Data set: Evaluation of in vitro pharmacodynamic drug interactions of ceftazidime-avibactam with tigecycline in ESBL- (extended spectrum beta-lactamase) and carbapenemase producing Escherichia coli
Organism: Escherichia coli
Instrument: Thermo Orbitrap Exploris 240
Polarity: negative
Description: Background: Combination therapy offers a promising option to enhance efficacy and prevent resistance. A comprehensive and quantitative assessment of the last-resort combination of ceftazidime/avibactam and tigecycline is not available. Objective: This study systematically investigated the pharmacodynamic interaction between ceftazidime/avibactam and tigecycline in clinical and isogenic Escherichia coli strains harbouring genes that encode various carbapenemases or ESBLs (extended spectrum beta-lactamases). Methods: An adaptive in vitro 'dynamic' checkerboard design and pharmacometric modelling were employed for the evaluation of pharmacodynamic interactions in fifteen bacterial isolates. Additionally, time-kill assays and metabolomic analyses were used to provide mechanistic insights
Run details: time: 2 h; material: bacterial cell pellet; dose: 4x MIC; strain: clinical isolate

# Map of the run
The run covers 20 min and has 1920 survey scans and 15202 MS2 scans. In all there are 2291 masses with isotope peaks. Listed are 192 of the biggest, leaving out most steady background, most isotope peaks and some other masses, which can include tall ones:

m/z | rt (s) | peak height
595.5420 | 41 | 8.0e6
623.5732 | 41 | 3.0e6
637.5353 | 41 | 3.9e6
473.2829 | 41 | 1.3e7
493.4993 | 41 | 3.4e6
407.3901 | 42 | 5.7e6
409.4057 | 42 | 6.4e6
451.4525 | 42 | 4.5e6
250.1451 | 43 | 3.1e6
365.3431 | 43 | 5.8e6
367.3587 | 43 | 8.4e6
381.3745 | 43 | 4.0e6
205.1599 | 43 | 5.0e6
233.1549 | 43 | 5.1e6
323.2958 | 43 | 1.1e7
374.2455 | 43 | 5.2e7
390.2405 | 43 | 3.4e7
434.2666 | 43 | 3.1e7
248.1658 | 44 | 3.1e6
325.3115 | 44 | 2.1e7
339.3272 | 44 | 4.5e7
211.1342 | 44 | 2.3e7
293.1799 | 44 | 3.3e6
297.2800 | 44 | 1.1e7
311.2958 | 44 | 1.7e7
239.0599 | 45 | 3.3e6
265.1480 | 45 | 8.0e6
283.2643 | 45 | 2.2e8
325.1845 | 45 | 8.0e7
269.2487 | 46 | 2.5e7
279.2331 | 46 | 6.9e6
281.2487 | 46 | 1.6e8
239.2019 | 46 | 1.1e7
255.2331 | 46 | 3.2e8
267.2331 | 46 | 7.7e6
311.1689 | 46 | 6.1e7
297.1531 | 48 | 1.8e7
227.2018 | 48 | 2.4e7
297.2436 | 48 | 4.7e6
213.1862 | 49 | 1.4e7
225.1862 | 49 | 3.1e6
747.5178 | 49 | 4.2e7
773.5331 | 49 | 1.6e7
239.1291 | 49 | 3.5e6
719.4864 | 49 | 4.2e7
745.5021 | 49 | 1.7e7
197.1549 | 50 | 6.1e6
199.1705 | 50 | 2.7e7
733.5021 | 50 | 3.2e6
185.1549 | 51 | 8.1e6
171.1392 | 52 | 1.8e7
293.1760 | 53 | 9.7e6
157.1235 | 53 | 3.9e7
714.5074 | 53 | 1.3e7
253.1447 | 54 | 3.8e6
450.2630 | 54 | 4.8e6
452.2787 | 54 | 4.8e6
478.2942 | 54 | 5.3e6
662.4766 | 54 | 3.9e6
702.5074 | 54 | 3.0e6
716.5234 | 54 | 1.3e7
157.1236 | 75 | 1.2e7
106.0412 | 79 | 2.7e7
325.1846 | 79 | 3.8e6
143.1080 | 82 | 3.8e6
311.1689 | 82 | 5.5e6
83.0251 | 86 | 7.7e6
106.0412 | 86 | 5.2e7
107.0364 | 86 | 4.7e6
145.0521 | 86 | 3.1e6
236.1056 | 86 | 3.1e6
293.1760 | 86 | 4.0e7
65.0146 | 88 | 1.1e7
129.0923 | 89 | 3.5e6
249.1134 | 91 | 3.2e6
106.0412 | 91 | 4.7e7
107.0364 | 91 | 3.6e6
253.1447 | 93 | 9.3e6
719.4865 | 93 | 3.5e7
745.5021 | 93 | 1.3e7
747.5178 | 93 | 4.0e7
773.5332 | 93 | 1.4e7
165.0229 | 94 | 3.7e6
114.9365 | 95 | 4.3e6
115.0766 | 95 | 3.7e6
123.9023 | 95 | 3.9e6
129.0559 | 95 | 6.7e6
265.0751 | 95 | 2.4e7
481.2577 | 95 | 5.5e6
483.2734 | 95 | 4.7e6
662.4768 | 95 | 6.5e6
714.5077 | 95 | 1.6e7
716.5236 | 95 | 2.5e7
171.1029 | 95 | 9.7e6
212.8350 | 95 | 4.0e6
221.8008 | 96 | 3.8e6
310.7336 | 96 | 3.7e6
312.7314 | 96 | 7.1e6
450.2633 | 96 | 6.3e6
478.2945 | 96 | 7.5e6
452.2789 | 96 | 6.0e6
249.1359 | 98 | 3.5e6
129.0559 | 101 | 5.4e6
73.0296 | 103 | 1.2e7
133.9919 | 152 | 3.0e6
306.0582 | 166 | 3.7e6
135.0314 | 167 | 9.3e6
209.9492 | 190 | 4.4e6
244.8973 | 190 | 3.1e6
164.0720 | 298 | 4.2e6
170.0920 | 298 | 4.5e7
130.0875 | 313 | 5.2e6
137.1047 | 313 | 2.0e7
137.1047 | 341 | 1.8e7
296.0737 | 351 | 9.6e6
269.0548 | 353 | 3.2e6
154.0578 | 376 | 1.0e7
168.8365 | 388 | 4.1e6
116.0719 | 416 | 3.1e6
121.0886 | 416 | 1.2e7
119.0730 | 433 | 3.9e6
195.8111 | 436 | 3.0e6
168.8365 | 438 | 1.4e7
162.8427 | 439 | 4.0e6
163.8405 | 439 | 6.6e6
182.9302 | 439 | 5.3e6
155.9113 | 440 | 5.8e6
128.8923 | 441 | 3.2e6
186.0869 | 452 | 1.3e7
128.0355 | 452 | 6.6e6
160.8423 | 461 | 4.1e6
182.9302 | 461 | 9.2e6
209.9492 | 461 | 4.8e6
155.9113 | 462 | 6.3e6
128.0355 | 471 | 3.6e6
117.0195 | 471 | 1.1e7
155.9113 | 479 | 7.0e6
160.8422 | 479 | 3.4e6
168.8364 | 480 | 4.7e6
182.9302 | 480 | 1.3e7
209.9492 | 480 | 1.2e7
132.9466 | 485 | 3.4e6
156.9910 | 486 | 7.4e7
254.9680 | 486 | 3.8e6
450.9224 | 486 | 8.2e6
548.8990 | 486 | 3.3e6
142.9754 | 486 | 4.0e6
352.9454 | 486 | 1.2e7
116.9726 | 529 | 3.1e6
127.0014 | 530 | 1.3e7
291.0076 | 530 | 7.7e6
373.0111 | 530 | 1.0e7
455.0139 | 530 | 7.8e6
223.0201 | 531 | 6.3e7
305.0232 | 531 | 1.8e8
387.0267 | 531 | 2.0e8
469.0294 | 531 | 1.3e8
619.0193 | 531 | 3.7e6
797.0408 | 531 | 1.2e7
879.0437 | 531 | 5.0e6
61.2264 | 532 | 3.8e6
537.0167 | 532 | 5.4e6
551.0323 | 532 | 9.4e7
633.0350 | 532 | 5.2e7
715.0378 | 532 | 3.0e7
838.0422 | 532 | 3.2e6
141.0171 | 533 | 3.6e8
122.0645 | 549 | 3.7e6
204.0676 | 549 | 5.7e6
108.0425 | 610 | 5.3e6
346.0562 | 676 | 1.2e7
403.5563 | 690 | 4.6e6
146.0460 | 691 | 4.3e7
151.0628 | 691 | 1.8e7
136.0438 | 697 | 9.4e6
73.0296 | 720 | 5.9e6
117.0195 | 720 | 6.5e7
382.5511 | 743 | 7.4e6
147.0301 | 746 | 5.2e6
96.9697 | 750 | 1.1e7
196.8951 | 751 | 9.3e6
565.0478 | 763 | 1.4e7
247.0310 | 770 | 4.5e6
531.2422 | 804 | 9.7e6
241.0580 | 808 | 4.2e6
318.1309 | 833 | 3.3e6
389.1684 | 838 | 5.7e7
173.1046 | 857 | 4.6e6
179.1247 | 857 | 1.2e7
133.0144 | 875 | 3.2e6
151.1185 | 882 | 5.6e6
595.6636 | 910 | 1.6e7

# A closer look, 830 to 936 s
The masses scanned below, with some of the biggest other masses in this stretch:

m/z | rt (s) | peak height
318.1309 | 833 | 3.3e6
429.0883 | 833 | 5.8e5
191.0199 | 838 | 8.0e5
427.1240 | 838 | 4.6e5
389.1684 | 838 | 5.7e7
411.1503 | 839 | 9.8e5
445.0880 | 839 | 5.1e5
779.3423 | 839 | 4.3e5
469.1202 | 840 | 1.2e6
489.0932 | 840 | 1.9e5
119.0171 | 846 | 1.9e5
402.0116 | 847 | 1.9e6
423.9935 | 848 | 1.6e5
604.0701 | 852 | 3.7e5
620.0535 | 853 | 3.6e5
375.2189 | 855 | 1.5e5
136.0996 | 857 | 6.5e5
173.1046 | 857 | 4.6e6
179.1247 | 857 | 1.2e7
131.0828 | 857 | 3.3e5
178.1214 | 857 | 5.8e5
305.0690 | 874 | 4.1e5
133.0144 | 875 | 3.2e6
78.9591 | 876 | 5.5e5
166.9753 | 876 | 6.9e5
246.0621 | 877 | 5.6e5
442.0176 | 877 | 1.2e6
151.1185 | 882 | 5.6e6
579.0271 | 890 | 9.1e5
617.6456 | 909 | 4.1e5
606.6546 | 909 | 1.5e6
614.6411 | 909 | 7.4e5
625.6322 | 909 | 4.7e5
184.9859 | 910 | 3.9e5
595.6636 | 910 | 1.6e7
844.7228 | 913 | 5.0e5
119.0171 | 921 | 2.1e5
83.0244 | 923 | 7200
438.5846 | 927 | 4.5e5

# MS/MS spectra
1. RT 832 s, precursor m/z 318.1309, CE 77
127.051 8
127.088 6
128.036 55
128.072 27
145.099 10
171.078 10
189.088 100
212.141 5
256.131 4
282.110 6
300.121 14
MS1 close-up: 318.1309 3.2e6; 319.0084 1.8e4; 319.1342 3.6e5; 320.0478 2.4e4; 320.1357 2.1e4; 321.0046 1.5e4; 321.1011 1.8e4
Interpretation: Ion formula C12H20N3O7-; adduct and structure open. Class: Carboxylic acids and derivatives.
Peak formulas, by exact mass: m/z 300.121 C12H18N3O6- loss of H2O | m/z 282.110 C12H16N3O5- loss of 2 H2O | m/z 256.131 C11H18N3O4- loss of CH2O3 | m/z 212.141 C10H18N3O2- | m/z 189.088 C7H13N2O4- | m/z 171.078 C7H11N2O3- | m/z 145.099 C6H13N2O2- | m/z 128.072 C6H10NO2- | m/z 128.036 C5H6NO3- | m/z 127.088 C6H11N2O- | m/z 127.051 C5H7N2O2-

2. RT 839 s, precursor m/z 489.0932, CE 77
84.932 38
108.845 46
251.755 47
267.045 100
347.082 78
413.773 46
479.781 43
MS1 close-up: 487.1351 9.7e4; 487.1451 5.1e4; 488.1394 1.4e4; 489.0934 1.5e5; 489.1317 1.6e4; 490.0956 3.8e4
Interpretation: Reads as inorganic or metal-containing ion.

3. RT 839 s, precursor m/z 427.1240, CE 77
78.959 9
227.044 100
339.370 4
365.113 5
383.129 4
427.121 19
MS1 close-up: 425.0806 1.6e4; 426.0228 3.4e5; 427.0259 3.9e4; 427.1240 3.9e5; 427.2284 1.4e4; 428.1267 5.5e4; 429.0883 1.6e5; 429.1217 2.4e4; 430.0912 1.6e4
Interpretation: C13H24N4O10P- fits the precursor's mass; [M-H]- of C13H25N4O10P. Structure not assigned.
Peak formulas, by exact mass: m/z 427.121 C13H24N4O10P- precursor | m/z 227.044 C5H12N2O6P- | m/z 78.959 O3P-

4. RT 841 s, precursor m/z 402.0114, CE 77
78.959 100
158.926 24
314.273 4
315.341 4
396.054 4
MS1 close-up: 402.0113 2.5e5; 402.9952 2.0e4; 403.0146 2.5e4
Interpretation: Likely Cytidine 5'-diphosphate, N=c1ccn(C2OC(COP(=O)(O)OP(=O)(O)O)C(O)C2O)c(O)n1 or a close isomer (C9H15N3O11P2, [M-H]-).
Possible structures for C9H15N3O11P2 [M-H]- (probability): 48% Cytidine 5'-diphosphate, N=c1ccn(C2OC(COP(=O)(O)OP(=O)(O)O)C(O)C2O)c(O)n1 | 5% NC1C(O)C(COP(=O)(O)OP(=O)(O)O)OC1n1ccc(=O)[nH]c1=O | 4% Nc1nc(=O)ccn1C1OC(COP(=O)(O)OP(=O)(O)O)C(O)C1O | 3% NC1C(OP(=O)(O)OP(=O)(O)O)C(CO)OC1n1ccc(=O)[nH]c1=O | 40% something else
Peak formulas, by exact mass: m/z 78.959 O3P-

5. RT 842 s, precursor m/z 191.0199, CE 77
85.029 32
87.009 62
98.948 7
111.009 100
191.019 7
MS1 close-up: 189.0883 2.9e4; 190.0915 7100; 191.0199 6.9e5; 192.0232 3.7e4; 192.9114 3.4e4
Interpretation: Likely Citric acid, O=C(O)CC(O)(CC(=O)O)C(=O)O or a close isomer (C6H8O7, [M-H]-).
Possible structures for C6H8O7 [M-H]- (probability): 44% Citric acid, O=C(O)CC(O)(CC(=O)O)C(=O)O | 56% something else
Peak formulas, by exact mass: m/z 191.019 C6H7O7- precursor | m/z 111.009 C5H3O3- loss of CH4O4 | m/z 87.009 C3H3O3- | m/z 85.029 C4H5O2-

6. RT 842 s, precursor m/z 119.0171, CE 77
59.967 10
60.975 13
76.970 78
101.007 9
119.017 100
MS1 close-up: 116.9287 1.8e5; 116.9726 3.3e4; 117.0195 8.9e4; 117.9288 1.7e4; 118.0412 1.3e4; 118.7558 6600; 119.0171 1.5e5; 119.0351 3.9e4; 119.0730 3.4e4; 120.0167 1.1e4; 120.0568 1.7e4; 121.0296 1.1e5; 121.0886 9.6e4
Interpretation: Ion formula probably C4H7O2S-. Class: Sulfonyls.
Peak formulas, by exact mass: m/z 119.017 C4H7O2S- precursor | m/z 101.007 C4H5OS- loss of H2O | m/z 76.970 CHO2S- loss of C3H6 | m/z 60.975 CHOS- loss of C3H6O

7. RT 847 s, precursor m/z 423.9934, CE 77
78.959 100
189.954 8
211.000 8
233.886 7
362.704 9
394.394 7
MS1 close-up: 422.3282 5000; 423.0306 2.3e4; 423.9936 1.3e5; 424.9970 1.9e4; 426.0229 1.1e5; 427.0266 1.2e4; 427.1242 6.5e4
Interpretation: Elutes with scan 4, and the two masses fit one molecule, C9H15N3O11P2, as [M-H]- there and [M+Na-2H]- here. [M+Na-2H]- of C9H15N3O11P2, probably Cytidine 5'-diphosphate, N=c1ccn(C2OC(COP(=O)(O)OP(=O)(O)O)C(O)C2O)c(O)n1. Class: Pyrimidine nucleotides. This ion alone may not settle the call.
Peak formulas, by exact mass: m/z 189.954 C4HNO6P- | m/z 78.959 O3P- metaphosphate

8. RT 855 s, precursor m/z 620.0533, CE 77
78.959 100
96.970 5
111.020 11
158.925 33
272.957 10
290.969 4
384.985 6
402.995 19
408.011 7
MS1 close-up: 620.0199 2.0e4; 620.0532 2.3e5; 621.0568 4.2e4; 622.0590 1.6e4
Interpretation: Tentatively CC(=O)NC1C(OP(=O)(O)OP(=O)(O)OCC2OC(n3ccc(=O)[nH]c3=O)C(O)C2O)OC(C(=O)O)C(O)C1O (C17H25N3O18P2, [M-H]-).
Possible structures for C17H25N3O18P2 [M-H]- (probability): 68% CC(=O)NC1C(OP(=O)(O)OP(=O)(O)OCC2OC(n3ccc(=O)[nH]c3=O)C(O)C2O)OC(C(=O)O)C(O)C1O | 5% CC(=O)NC1C(O)OC(C(=O)OP(=O)(O)OP(=O)(O)OCC2OC(n3ccc(=O)[nH]c3=O)C(O)C2O)C(O)C1O | 4% CC(=O)NC1C(O)OC(C(=O)OC2C(COP(=O)(O)OP(=O)(O)O)OC(n3ccc(=O)[nH]c3=O)C2O)C(O)C1O | 23% something else
Peak formulas, by exact mass: m/z 408.011 C9H16NO13P2- | m/z 402.995 C9H13N2O12P2- | m/z 111.020 C4H3N2O2- | m/z 96.970 H2O4P- | m/z 78.959 O3P-

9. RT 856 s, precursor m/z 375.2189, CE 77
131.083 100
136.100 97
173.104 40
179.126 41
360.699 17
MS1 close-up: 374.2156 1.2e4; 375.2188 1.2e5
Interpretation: Unknown.

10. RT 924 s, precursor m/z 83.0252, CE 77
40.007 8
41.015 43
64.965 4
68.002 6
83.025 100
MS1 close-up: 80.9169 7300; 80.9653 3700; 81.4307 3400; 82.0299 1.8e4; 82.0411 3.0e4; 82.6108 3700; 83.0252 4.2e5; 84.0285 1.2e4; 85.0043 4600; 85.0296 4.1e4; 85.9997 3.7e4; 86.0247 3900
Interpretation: C3H3N2O-; most likely C3H4N2O as [M-H]-. No structure assigned.
Possible structures for C3H4N2O [M-H]- (probability): 43% N-cyanoacetamide, CC(=O)NC#N | 57% something else
Peak formulas, by exact mass: m/z 83.025 C3H3N2O- precursor | m/z 68.002 C2N2O-•

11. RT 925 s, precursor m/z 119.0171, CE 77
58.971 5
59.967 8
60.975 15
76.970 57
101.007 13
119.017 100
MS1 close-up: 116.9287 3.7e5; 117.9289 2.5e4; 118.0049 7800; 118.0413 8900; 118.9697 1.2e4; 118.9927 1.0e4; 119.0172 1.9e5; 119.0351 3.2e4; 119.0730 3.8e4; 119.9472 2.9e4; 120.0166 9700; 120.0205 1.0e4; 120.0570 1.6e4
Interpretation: Ion formula probably C4H7O2S-. Class: Sulfonyls.
Peak formulas, by exact mass: m/z 119.017 C4H7O2S- precursor | m/z 101.007 C4H5OS- loss of H2O | m/z 76.970 CHO2S- loss of C3H6 | m/z 60.975 CHOS- loss of C3H6O

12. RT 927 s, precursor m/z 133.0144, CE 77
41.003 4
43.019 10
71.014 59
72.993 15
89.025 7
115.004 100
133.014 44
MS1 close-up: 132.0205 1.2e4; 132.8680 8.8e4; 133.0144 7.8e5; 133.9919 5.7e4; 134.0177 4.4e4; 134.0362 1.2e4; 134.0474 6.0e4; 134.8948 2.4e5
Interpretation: C4H6O5, seen as [M-H]-. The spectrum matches Malic acid, O=C(O)CC(O)C(=O)O (MSI level 2). No standard was run, so an isomer is possible.
Peak formulas, by exact mass: m/z 133.014 C4H5O5- precursor | m/z 115.004 C4H3O4- loss of H2O | m/z 89.025 C3H5O3- loss of CO2 | m/z 72.993 C2HO3- loss of C2H4O2 | m/z 71.014 C3H3O2- loss of CH2O3 | m/z 43.019 C2H3O- loss of C2H2O4 | m/z 41.003 C2HO- loss of C2H4O4

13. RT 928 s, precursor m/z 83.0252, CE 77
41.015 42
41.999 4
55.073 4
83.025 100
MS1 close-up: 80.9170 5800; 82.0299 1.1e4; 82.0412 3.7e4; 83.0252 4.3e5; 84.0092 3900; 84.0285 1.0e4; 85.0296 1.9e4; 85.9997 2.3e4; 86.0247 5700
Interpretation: Ion formula C3H3N2O-; adduct and structure open.
Possible structures for C3H4N2O [M-H]- (probability): 28% 1,3-Dihydroimidazol-2-one, O=c1[nH]cc[nH]1 | 5% Cyanoacetamide, N#CCC(N)=O | 4% 4H-1,3-oxazol-5-imine, N=C1CN=CO1 | 63% something else
Peak formulas, by exact mass: m/z 83.025 C3H3N2O- precursor | m/z 41.999 CNO- loss of C2H3N

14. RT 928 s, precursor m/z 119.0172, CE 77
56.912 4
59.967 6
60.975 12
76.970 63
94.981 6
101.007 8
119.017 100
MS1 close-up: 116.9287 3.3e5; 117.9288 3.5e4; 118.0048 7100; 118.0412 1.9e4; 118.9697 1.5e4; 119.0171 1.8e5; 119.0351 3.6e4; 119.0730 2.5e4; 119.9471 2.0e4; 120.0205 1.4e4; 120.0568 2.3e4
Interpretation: Ion formula probably C4H7O2S-.
Peak formulas, by exact mass: m/z 119.017 C4H7O2S- precursor | m/z 101.007 C4H5OS- loss of H2O | m/z 76.970 CHO2S- loss of C3H6 | m/z 60.975 CHOS- loss of C3H6O

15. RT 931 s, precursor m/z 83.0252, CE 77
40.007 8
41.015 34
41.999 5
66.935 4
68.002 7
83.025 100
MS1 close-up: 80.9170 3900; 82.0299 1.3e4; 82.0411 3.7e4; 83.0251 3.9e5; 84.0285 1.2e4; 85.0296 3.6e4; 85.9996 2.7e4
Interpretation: C3H3N2O-; most likely C3H4N2O as [M-H]-. No structure assigned.
Possible structures for C3H4N2O [M-H]- (probability): 43% N-cyanoacetamide, CC(=O)NC#N | 57% something else
Peak formulas, by exact mass: m/z 83.025 C3H3N2O- precursor | m/z 68.002 C2N2O-• | m/z 41.999 CNO- loss of C2H3N

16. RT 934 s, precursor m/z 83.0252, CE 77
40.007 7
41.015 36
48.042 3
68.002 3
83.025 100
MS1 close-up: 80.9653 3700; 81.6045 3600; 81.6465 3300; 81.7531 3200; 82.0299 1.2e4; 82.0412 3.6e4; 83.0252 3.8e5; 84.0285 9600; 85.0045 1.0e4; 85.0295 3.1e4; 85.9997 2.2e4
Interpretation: C3H3N2O-; most likely C3H4N2O as [M-H]-. No structure assigned.
Possible structures for C3H4N2O [M-H]- (probability): 43% N-cyanoacetamide, CC(=O)NC#N | 57% something else

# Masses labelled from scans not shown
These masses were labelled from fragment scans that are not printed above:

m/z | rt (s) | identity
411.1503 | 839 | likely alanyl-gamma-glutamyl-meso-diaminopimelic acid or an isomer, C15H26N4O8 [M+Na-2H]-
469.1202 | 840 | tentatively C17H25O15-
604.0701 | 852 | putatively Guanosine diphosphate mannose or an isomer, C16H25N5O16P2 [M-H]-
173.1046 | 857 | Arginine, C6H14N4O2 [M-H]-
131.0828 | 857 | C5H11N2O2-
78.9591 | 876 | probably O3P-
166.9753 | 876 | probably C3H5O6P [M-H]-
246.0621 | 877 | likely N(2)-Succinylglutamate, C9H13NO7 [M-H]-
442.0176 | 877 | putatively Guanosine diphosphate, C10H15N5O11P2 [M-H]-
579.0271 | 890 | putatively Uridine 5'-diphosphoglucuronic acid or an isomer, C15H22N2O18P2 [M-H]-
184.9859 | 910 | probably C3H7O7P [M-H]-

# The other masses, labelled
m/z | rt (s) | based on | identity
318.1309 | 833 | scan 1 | C12H20N3O7-
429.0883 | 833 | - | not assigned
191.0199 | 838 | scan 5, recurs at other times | likely Citric acid or an isomer, C6H8O7 [M-H]- (perhaps background, or a peak's tail)
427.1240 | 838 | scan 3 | probably C13H25N4O10P [M-H]-
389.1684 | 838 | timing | probably [M-H]- of the molecule that gives 411.1503 (C15H26N4O8)
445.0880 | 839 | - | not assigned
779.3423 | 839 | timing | probably [2M-H]- of the molecule that gives 411.1503 (C15H26N4O8)
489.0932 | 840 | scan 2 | probably an inorganic or metal-containing ion
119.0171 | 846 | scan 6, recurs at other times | tentatively C4H7O2S- (perhaps background, or a peak's tail)
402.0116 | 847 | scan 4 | likely Cytidine 5'-diphosphate or an isomer, C9H15N3O11P2 [M-H]-
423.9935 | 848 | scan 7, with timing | probably [M+Na-2H]- of the molecule that gives 402.0116 (likely Cytidine 5'-diphosphate or an isomer)
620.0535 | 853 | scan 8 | tentatively CC(=O)NC1C(OP(=O)(O)OP(=O)(O)OCC2OC(n3ccc(=O)[nH]c3=O)C(O)C2O)OC(C(=O)O)C(O)C1O, C17H25N3O18P2 [M-H]-
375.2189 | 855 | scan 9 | not assigned
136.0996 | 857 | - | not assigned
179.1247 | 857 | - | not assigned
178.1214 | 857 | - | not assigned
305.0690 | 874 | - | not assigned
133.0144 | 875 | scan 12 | putatively Malic acid, C4H6O5 [M-H]-
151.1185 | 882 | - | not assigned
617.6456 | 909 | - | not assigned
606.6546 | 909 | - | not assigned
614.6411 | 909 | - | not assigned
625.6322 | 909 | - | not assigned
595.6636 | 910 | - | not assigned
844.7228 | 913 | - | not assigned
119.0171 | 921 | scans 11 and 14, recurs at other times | tentatively C4H7O2S- (perhaps background, or a peak's tail)
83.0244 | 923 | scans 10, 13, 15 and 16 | probably C3H4N2O [M-H]-
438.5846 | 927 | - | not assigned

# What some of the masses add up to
- At 839 s, 3 masses probably come from one molecule, likely alanyl-gamma-glutamyl-meso-diaminopimelic acid or an isomer (C15H26N4O8): 411.1503 [M+Na-2H]-, 389.1684 [M-H]- and 779.3423 [2M-H]-.
- At 847 s, 2 masses probably come from one molecule, likely Cytidine 5'-diphosphate or an isomer (C9H15N3O11P2): 402.0116 [M-H]- and 423.9935 [M+Na-2H]-.